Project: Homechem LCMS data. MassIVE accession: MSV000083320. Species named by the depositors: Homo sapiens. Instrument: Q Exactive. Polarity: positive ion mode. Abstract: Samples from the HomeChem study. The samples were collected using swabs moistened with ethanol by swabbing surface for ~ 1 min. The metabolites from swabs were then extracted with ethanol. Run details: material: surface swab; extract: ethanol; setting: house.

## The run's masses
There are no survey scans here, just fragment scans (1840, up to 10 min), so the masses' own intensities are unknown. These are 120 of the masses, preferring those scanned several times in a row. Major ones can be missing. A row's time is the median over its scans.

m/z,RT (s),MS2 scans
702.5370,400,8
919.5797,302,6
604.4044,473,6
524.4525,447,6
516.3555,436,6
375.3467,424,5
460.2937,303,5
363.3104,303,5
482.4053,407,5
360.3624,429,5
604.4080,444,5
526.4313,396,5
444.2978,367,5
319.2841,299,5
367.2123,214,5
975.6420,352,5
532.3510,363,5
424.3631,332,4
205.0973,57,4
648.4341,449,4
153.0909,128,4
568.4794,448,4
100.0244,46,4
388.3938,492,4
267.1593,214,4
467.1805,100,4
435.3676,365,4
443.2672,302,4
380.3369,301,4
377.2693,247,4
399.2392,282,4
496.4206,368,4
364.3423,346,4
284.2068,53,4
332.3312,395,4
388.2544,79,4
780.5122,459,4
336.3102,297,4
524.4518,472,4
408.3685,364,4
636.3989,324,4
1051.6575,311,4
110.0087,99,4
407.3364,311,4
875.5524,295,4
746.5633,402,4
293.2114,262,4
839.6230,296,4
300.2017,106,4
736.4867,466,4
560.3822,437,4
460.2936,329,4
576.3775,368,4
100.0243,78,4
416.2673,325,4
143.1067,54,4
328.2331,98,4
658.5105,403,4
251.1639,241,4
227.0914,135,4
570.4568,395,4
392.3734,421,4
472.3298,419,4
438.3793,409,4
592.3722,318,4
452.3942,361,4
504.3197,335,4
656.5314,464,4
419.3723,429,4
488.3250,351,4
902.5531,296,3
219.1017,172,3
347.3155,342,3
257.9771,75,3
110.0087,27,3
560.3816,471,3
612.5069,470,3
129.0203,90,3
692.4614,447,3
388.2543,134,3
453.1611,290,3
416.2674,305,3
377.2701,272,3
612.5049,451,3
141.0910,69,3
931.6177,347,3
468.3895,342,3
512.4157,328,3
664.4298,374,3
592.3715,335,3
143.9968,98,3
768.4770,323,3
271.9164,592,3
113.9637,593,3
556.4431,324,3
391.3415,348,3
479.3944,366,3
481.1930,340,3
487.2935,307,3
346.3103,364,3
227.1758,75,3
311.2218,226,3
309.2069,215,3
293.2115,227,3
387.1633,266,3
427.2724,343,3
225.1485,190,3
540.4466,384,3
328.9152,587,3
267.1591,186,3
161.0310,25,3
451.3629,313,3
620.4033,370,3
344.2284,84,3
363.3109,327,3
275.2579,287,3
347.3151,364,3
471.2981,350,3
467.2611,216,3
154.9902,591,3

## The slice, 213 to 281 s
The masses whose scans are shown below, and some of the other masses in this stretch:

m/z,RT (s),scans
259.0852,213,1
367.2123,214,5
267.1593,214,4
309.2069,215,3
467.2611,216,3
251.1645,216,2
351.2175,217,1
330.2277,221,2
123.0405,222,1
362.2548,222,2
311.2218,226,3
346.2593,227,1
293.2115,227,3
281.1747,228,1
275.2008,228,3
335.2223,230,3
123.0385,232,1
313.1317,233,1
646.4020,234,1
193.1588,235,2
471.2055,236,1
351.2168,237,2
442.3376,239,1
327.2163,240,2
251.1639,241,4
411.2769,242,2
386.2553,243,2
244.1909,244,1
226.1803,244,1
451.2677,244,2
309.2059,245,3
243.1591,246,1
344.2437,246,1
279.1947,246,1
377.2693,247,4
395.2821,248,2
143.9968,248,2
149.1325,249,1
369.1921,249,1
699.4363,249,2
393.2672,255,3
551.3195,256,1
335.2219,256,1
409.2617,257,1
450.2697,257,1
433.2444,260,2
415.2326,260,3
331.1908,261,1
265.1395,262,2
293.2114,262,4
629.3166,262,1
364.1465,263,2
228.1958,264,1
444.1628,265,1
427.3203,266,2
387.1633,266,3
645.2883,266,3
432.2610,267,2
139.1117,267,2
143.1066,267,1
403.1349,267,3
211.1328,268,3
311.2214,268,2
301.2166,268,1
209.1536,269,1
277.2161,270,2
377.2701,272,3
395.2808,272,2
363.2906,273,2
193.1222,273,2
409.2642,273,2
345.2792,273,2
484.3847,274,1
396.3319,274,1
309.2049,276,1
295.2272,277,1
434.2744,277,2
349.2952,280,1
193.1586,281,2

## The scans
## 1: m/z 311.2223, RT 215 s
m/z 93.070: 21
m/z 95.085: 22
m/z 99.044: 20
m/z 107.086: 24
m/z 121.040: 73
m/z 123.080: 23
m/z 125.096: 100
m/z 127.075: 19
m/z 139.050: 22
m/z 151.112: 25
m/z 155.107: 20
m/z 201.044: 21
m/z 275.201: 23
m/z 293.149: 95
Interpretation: Composition C18H31O4+; not identified further. A better scan would help confirm this.
Peak assignments: 93.070 C7H9+; 95.085 C7H11+; 99.044 C5H7O2+; 107.086 C8H11+; 123.080 C8H11O+ loss of C10H20O3; 125.096 C8H13O+ loss of C10H18O3; 127.075 C7H11O2+ loss of C11H20O2; 151.112 C10H15O+ loss of C8H16O3; 155.107 C9H15O2+ loss of C9H16O2; 275.201 C18H27O2+ loss of 2 H2O

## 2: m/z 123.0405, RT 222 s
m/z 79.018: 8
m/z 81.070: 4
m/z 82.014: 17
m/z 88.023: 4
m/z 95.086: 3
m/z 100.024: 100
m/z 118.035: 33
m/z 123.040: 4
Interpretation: Probably not a sample metabolite as such: magnesium adduct ion, MgC4H7N2O+.

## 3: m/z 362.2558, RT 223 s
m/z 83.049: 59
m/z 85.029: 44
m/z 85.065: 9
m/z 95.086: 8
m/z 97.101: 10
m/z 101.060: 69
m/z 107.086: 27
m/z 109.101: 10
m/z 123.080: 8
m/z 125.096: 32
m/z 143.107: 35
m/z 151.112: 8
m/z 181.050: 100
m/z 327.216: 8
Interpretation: Small ions: 151.112 C10H15O+, 143.107 C8H15O2+, 125.096 C8H13O+, 123.080 C8H11O+, 109.101 C8H13+, 107.086 C8H11+, 101.060 C5H9O2+, 97.101 C7H13+, 95.086 C7H11+, 85.065 C5H9O+, 85.029 C4H5O2+, 83.049 C5H7O+.

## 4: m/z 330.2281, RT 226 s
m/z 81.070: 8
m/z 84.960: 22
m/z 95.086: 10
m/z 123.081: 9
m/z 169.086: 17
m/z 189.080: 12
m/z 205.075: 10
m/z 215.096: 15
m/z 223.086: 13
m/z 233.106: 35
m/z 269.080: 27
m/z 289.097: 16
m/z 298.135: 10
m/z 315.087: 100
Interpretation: Tentative composition C17H32NO5+. A better scan would help confirm this. Some main peaks are unassigned, so the spectrum may be mixed.

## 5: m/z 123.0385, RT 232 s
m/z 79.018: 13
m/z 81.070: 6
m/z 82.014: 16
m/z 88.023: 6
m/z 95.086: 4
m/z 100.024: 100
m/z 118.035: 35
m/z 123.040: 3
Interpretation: No annotation.

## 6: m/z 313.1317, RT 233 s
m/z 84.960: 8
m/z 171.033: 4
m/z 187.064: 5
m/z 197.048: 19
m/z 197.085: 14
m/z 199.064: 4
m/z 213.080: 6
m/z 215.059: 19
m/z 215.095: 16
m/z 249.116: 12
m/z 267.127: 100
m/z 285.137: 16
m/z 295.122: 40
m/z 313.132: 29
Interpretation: Formula candidates: C12H25O7S+ 0.18; C15H22ClN2O3+ 0.09. Neutral losses: H2O to 295.122, CO to 285.137, CH2O2 to 267.127, CH2O2 + H2O to 249.116.

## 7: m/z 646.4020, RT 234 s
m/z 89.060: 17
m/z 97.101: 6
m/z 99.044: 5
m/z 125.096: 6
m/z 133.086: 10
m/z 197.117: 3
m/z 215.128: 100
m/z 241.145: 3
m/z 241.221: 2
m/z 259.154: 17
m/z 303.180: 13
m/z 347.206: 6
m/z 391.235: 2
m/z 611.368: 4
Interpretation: C29H60NO14+; most likely C29H56O14 as [M+NH4]+. No structure assigned.
Peak assignments: 89.060 C4H9O2+; 97.101 C7H13+; 99.044 C5H7O2+; 125.096 C8H13O+; 215.128 C11H19O4+; 259.154 C13H23O5+; 303.180 C15H27O6+; 347.206 C17H31O7+
Chance of each structure for C29H56O14 [M+NH4]+: O=C(O)CCCCCCCC(=O)OCCOCCOCCOCCOCCOCCOCCOCCOCCOCCO (in silico) (0.16); something else (0.84)

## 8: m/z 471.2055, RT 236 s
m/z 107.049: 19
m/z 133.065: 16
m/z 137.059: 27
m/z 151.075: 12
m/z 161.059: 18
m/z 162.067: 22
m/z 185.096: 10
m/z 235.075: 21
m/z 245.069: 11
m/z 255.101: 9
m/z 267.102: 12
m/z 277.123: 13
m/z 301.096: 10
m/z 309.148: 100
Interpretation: Small ions: 107.049 C7H7O+.

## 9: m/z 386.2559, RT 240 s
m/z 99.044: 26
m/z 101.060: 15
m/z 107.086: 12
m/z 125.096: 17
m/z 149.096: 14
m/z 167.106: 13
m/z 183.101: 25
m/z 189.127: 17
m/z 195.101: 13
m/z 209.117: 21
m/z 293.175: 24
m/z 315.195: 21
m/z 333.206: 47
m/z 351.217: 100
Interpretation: Small ions: 149.096 C10H13O+, 125.096 C8H13O+, 107.086 C8H11+, 101.060 C5H9O2+, 99.044 C5H7O2+.

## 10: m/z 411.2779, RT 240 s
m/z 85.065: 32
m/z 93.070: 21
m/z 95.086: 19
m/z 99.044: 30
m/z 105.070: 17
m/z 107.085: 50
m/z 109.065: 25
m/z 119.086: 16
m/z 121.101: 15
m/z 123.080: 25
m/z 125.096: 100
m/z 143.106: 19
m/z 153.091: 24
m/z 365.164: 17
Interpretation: Small ions: 153.091 C9H13O2+, 143.106 C8H15O2+, 125.096 C8H13O+, 123.080 C8H11O+, 121.101 C9H13+, 119.086 C9H11+, 109.065 C7H9O+, 107.085 C8H11+, 105.070 C8H9+, 99.044 C5H7O2+, 95.086 C7H11+, 93.070 C7H9+, 85.065 C5H9O+.

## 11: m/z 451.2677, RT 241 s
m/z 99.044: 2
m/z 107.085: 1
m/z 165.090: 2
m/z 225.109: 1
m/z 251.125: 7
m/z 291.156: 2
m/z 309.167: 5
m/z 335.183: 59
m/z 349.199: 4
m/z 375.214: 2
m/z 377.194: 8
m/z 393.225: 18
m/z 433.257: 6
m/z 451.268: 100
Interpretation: Formula candidates: C23H40NaO7+ 0.28.

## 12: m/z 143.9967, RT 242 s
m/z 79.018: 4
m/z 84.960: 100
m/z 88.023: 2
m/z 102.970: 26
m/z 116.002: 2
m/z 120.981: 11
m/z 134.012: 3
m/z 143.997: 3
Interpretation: Probably not a sample metabolite as such: calcium adduct ion, CaC3H6NO3+.

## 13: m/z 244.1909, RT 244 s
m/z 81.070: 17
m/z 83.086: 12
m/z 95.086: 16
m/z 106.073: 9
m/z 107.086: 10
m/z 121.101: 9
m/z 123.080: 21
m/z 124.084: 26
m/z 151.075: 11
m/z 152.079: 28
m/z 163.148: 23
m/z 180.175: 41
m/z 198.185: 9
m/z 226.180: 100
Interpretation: C13H26NO3+; most likely C13H25NO3 as [M+H]+. No structure assigned. Likely class: Fatty Acyls.
Peak assignments: 81.070 C6H9+ loss of C7H17NO3; 83.086 C6H11+ loss of C7H15NO3; 95.086 C7H11+ loss of C6H15NO3; 107.086 C8H11+; 121.101 C9H13+; 123.080 C8H11O+; 163.148 C12H19+; 180.175 C12H22N+ loss of CH2O2 + H2O; 198.185 C12H24NO+ loss of CH2O2; 226.180 C13H24NO2+ loss of H2O
Chance of each structure for C13H25NO3 [M+H]+: 13-amino-13-oxotridecanoic acid, NC(=O)CCCCCCCCCCCC(=O)O (in silico) (0.21); something else (0.79)

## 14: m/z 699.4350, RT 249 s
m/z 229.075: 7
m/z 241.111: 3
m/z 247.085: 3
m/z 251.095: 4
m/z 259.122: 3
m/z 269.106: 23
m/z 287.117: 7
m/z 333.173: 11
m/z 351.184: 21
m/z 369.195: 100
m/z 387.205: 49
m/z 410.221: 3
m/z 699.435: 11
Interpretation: Formula candidates: C39H65NaO7P+ 0.12.

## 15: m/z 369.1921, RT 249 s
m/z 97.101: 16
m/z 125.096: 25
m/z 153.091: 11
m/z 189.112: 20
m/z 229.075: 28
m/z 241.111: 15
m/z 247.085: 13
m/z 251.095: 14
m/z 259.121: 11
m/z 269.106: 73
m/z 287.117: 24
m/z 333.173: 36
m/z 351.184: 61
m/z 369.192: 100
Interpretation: Small ions: 125.096 C8H13O+, 97.101 C7H13+.

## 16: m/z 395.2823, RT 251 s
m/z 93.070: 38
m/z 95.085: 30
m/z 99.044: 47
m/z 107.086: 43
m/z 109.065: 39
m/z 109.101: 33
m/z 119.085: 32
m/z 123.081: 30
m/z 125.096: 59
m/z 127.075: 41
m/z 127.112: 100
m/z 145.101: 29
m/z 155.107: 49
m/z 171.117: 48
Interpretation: Formula candidates: C20H43O5S+ 0.36. Small ions: 171.117 C13H15+, 155.107 C9H15O2+, 145.101 C11H13+, 127.112 C8H15O+, 127.075 C7H11O2+, 125.096 C8H13O+, 123.081 C8H11O+, 119.085 C9H11+, 109.101 C8H13+, 109.065 C7H9O+, 107.086 C8H11+, 99.044 C5H7O2+, 95.085 C7H11+, 93.070 C7H9+.

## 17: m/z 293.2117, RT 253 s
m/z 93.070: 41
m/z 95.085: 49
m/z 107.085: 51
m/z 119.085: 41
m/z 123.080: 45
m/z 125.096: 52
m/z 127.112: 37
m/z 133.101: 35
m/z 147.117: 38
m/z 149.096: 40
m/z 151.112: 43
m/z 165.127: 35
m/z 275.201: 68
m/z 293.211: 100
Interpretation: A weak lead: FA 18:4;O, C18H28O3, [M+H]+.
Peak assignments: 93.070 C7H9+; 95.085 C7H11+ loss of C11H18O3; 107.085 C8H11+ loss of C10H18O3; 119.085 C9H11+ loss of C9H18O3; 123.080 C8H11O+ loss of C10H18O2; 125.096 C8H13O+ loss of C10H16O2; 127.112 C8H15O+ loss of C10H14O2; 147.117 C11H15+ loss of C7H14O3; 149.096 C10H13O+ loss of C8H16O2; 151.112 C10H15O+ loss of C8H14O2; 165.127 C11H17O+ loss of C7H12O2; 275.201 C18H27O2+ loss of H2O; 293.211 C18H29O3+ precursor

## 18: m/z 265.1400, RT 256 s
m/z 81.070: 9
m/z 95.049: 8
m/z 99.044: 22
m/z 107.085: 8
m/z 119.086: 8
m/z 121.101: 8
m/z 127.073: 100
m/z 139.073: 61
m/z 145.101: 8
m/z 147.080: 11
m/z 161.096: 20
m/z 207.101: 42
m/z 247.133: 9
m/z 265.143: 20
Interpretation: Small ions: 121.101 C9H13+, 107.085 C8H11+, 99.044 C5H7O2+, 95.049 C6H7O+, 81.070 C6H9+.

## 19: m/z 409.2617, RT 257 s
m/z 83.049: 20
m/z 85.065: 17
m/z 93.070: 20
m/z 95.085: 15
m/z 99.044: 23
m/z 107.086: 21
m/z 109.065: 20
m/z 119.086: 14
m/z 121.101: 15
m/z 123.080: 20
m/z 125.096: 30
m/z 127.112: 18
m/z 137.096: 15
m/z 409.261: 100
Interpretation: Best formula C20H40O6S as [M+H]+; not identified further.
Peak assignments: 83.049 C5H7O+; 85.065 C5H9O+; 93.070 C7H9+; 95.085 C7H11+; 99.044 C5H7O2+; 107.086 C8H11+; 109.065 C7H9O+; 119.086 C9H11+; 121.101 C9H13+; 123.080 C8H11O+; 125.096 C8H13O+; 127.112 C8H15O+; 137.096 C9H13O+; 409.261 C20H41O6S+ precursor

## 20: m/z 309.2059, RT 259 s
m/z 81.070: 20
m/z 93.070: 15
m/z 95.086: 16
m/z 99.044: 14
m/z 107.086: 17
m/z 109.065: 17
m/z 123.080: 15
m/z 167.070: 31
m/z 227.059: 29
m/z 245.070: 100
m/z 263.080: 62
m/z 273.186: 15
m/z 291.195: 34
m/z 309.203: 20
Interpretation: Composition C18H29O4+; not identified further.
Peak assignments: 81.070 C6H9+; 93.070 C7H9+; 95.086 C7H11+; 99.044 C5H7O2+; 107.086 C8H11+; 109.065 C7H9O+; 123.080 C8H11O+ loss of C10H18O3; 167.070 C9H11O3+ loss of C9H18O; 273.186 C18H25O2+ loss of 2 H2O; 291.195 C18H27O3+ loss of H2O; 309.203 C18H29O4+ precursor

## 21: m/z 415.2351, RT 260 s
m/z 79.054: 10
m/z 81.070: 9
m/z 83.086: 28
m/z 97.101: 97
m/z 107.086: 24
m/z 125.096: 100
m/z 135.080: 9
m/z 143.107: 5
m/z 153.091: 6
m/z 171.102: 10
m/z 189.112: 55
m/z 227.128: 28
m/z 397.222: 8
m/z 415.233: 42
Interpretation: Formula candidates: C22H31N4O4+ 0.24. Small ions: 171.102 C9H15O3+, 143.107 C8H15O2+, 135.080 C9H11O+, 125.096 C8H13O+, 107.086 C8H11+, 97.101 C7H13+, 83.086 C6H11+, 81.070 C6H9+, 79.054 C6H7+.

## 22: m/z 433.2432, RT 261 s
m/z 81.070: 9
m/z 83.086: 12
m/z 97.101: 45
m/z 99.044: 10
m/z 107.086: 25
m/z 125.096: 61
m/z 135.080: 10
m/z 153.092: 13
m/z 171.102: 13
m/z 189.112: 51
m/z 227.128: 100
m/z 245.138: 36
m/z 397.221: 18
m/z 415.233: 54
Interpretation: Probably not a sample metabolite as such: magnesium adduct ion, MgC18H39N3O5S+.

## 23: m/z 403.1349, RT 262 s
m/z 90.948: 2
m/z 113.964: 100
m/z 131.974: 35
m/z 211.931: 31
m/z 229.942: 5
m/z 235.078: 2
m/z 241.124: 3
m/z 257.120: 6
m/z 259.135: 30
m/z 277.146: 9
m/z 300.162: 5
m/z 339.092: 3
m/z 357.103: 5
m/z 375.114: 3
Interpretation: Probably not a sample metabolite as such: iron adduct ion, FeC16H31N2O4S+.

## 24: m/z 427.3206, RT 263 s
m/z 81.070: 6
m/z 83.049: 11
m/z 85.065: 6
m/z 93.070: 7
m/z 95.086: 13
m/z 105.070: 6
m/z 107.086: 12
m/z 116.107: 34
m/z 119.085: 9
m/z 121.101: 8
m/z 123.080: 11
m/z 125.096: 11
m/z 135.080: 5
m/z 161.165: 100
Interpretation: Tentative composition C28H43O3+. This spectrum alone may not be enough to confirm it. Some main peaks are unassigned, so the spectrum may be mixed.

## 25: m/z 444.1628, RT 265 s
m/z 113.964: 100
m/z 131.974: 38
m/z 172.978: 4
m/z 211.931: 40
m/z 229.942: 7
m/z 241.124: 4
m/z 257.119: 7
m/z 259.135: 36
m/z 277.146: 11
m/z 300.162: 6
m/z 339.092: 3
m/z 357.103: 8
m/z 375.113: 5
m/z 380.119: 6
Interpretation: Probably not a sample metabolite as such: iron adduct ion, FeC18H34N3O4S+.

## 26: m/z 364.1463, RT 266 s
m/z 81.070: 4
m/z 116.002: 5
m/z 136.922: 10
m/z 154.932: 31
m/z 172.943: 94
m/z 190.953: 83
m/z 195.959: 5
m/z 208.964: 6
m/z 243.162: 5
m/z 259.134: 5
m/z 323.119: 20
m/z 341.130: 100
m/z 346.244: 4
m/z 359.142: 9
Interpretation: Reads as metal adduct ion.

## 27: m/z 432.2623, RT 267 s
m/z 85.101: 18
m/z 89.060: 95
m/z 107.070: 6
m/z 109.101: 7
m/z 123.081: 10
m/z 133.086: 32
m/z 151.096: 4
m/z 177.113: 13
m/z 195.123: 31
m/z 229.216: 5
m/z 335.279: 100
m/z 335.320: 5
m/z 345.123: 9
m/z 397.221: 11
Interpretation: [M+NH4]+ of C18H38O8S; a weak lead is CCCCCCCCCCOCCOCCOCCOCCOS(=O)(=O)O or something close to it.
Peak assignments: 85.101 C6H13+; 89.060 C4H9O2+; 107.070 C4H11O3+; 109.101 C8H13+; 123.081 C8H11O+; 151.096 C6H15O4+; 177.113 C8H17O4+; 195.123 C8H19O5+; 229.216 C14H29O2+; 335.279 C18H39O5+ loss of H3NO3S

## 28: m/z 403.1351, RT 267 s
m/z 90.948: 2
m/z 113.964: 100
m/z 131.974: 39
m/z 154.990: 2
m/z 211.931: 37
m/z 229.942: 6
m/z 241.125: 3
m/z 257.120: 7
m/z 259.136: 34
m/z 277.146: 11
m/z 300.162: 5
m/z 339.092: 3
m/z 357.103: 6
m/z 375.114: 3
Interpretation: Probably not a sample metabolite as such: iron adduct ion, FeC16H31N2O4S+.

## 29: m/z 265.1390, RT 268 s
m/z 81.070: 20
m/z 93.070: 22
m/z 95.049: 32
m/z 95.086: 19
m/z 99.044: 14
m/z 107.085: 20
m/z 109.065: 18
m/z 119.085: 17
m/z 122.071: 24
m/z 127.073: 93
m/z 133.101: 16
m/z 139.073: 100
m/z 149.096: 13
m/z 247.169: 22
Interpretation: Small ions: 149.096 C10H13O+, 122.071 C6H8N3+, 109.065 C7H9O+, 107.085 C8H11+, 99.044 C5H7O2+, 95.049 C6H7O+, 93.070 C7H9+, 81.070 C6H9+.

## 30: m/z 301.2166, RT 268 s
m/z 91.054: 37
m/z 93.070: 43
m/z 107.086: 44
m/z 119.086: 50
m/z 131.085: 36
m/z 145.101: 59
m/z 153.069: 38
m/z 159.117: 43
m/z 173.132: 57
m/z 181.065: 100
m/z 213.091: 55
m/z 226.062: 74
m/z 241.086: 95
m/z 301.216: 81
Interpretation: Composition C20H29O2+; not identified further.
Peak assignments: 91.054 C7H7+; 93.070 C7H9+; 107.086 C8H11+ loss of C12H18O2; 119.086 C9H11+ loss of C11H18O2; 131.085 C10H11+ loss of C10H18O2; 145.101 C11H13+ loss of C9H16O2; 153.069 C12H9+; 159.117 C12H15+ loss of C8H14O2; 173.132 C13H17+ loss of C7H12O2; 301.216 C20H29O2+ precursor

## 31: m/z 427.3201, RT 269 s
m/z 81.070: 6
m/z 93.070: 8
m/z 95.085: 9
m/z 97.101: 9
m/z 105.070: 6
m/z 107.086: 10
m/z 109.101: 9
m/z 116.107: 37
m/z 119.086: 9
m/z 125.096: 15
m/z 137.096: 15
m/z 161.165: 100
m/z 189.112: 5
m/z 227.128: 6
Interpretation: Small ions: 161.165 C8H21N2O+, 137.096 C9H13O+, 125.096 C8H13O+, 119.086 C9H11+, 116.107 C6H14NO+, 109.101 C8H13+, 107.086 C8H11+, 105.070 C8H9+, 97.101 C7H13+, 95.085 C7H11+, 93.070 C7H9+, 81.070 C6H9+.

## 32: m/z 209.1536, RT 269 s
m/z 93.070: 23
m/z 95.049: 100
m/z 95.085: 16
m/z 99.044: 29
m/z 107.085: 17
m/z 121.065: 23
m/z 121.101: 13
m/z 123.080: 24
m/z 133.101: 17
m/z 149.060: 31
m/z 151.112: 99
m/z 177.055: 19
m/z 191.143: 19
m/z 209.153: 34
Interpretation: C13H21O2+; most likely C13H20O2 as [M+H]+. No structure assigned.
Peak assignments: 93.070 C7H9+ loss of C6H12O2; 95.049 C6H7O+ loss of C7H14O; 95.085 C7H11+ loss of C6H10O2; 99.044 C5H7O2+ loss of C8H14; 107.085 C8H11+ loss of C5H10O2; 121.065 C8H9O+ loss of C5H12O; 121.101 C9H13+ loss of C4H8O2; 123.080 C8H11O+ loss of C5H10O; 151.112 C10H15O+ loss of C3H6O; 191.143 C13H19O+ loss of H2O; 209.153 C13H21O2+ precursor

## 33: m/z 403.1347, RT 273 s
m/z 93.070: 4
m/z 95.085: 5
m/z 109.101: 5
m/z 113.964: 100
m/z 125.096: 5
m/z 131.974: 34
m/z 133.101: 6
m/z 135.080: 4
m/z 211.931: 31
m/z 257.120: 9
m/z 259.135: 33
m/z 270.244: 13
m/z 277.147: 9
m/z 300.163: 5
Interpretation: Probably not a sample metabolite as such: iron adduct ion, FeC16H31N2O4S+.

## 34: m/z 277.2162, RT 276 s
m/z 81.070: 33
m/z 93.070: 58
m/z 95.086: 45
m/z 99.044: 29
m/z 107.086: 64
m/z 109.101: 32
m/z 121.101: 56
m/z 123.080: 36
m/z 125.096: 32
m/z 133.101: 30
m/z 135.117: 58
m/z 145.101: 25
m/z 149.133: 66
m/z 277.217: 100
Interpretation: Composition C18H29O2+; not identified further. Likely class: Prenol lipids.
Peak assignments: 81.070 C6H9+ loss of C12H20O2; 93.070 C7H9+ loss of C11H20O2; 95.086 C7H11+ loss of C11H18O2; 99.044 C5H7O2+ loss of C13H22; 107.086 C8H11+ loss of C10H18O2; 109.101 C8H13+ loss of C10H16O2; 121.101 C9H13+ loss of C9H16O2; 123.080 C8H11O+ loss of C10H18O; 125.096 C8H13O+ loss of C10H16O; 135.117 C10H15+ loss of C8H14O2; 145.101 C11H13+ loss of C7H16O2; 149.133 C11H17+ loss of C7H12O2; 277.217 C18H29O2+ precursor

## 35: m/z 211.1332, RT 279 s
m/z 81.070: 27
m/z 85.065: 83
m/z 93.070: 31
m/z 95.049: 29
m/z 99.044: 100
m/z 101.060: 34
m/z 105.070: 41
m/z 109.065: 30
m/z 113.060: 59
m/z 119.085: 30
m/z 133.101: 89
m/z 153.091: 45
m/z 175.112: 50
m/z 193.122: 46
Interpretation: Composition C12H19O3+; not identified further.
Peak assignments: 81.070 C6H9+ loss of C6H10O3; 85.065 C5H9O+ loss of C7H10O2; 93.070 C7H9+ loss of C5H10O3; 95.049 C6H7O+ loss of C6H12O2; 99.044 C5H7O2+ loss of C7H12O; 101.060 C5H9O2+ loss of C7H10O; 105.070 C8H9+ loss of C4H10O3; 109.065 C7H9O+ loss of C5H10O2; 113.060 C6H9O2+ loss of C6H10O; 119.085 C9H11+ loss of C3H8O3; 153.091 C9H13O2+ loss of C3H6O; 175.112 C12H15O+ loss of 2 H2O; 193.122 C12H17O2+ loss of H2O

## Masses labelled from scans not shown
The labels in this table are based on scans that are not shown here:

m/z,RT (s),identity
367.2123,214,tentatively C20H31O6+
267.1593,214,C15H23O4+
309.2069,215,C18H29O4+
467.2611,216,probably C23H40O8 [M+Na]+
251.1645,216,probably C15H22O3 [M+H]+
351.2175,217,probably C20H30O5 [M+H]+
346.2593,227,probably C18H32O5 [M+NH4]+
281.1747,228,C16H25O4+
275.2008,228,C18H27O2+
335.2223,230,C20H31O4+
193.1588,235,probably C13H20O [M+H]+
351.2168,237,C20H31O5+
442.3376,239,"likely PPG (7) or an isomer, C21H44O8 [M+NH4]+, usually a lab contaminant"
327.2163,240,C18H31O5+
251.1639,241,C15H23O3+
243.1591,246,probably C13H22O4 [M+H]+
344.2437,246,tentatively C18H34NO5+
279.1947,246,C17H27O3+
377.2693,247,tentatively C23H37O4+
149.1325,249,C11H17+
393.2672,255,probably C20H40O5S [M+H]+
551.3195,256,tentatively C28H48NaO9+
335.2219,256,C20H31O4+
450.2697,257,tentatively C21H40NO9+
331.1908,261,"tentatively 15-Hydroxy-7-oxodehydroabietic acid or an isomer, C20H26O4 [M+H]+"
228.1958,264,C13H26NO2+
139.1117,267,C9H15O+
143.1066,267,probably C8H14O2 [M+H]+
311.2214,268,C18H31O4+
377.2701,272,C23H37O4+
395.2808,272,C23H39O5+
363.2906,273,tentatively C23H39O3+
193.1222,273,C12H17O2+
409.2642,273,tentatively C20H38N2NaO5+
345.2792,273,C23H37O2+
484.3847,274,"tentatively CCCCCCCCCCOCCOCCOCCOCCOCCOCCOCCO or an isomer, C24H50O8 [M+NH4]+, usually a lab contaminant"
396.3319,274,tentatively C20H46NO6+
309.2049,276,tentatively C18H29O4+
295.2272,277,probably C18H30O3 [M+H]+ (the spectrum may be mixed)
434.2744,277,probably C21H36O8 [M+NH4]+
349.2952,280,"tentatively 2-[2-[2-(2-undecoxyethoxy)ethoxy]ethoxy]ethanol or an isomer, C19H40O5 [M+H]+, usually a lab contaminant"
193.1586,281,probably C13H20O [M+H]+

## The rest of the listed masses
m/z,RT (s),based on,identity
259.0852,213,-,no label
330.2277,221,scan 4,tentatively C17H32NO5+ (the spectrum may be mixed)
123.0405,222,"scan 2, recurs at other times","probably a magnesium adduct ion (perhaps background, or a peak's tail)"
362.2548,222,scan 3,no label
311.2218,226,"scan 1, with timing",probably [M+H-H2O]+ of the molecule that gives 346.2593 (C18H32O5)
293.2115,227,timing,probably [M+H-2H2O]+ of the molecule that gives 346.2593 (C18H32O5)
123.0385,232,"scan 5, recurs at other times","no label (perhaps background, or a peak's tail)"
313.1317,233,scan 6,no label
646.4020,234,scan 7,probably C29H56O14 [M+NH4]+
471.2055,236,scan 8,no label
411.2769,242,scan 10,no label
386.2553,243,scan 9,no label
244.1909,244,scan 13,probably C13H25NO3 [M+H]+
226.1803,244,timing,probably [M+H-H2O]+ of the molecule that gives 244.1909 (C13H25NO3)
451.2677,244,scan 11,no label
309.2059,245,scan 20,C18H29O4+
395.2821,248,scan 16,no label
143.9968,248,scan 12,probably a calcium adduct ion
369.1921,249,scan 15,no label
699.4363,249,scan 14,no label
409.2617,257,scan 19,probably C20H40O6S [M+H]+
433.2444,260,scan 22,probably a magnesium adduct ion
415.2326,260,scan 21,no label
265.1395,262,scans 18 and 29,no label
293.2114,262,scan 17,"tentatively FA 18:4;O, C18H28O3 [M+H]+"
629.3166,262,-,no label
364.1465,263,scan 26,probably a metal adduct ion
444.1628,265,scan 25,probably an iron adduct ion
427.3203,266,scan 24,tentatively C28H43O3+ (the spectrum may be mixed)
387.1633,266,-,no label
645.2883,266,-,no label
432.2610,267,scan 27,"tentatively CCCCCCCCCCOCCOCCOCCOCCOS(=O)(=O)O or an isomer, C18H38O8S [M+NH4]+, usually a lab contaminant"
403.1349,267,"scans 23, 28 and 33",probably an iron adduct ion
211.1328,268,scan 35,C12H19O3+
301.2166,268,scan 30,C20H29O2+
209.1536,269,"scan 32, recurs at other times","probably C13H20O2 [M+H]+ (perhaps background, or a peak's tail)"
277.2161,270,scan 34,C18H29O2+

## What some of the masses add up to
- At 227 s, 3 masses probably come from one molecule, C18H32O5: 346.2593 [M+NH4]+, 311.2218 [M+H-H2O]+ and 293.2115 [M+H-2H2O]+.
- At 244 s, 2 masses probably come from one molecule, C13H25NO3: 244.1909 [M+H]+ and 226.1803 [M+H-H2O]+.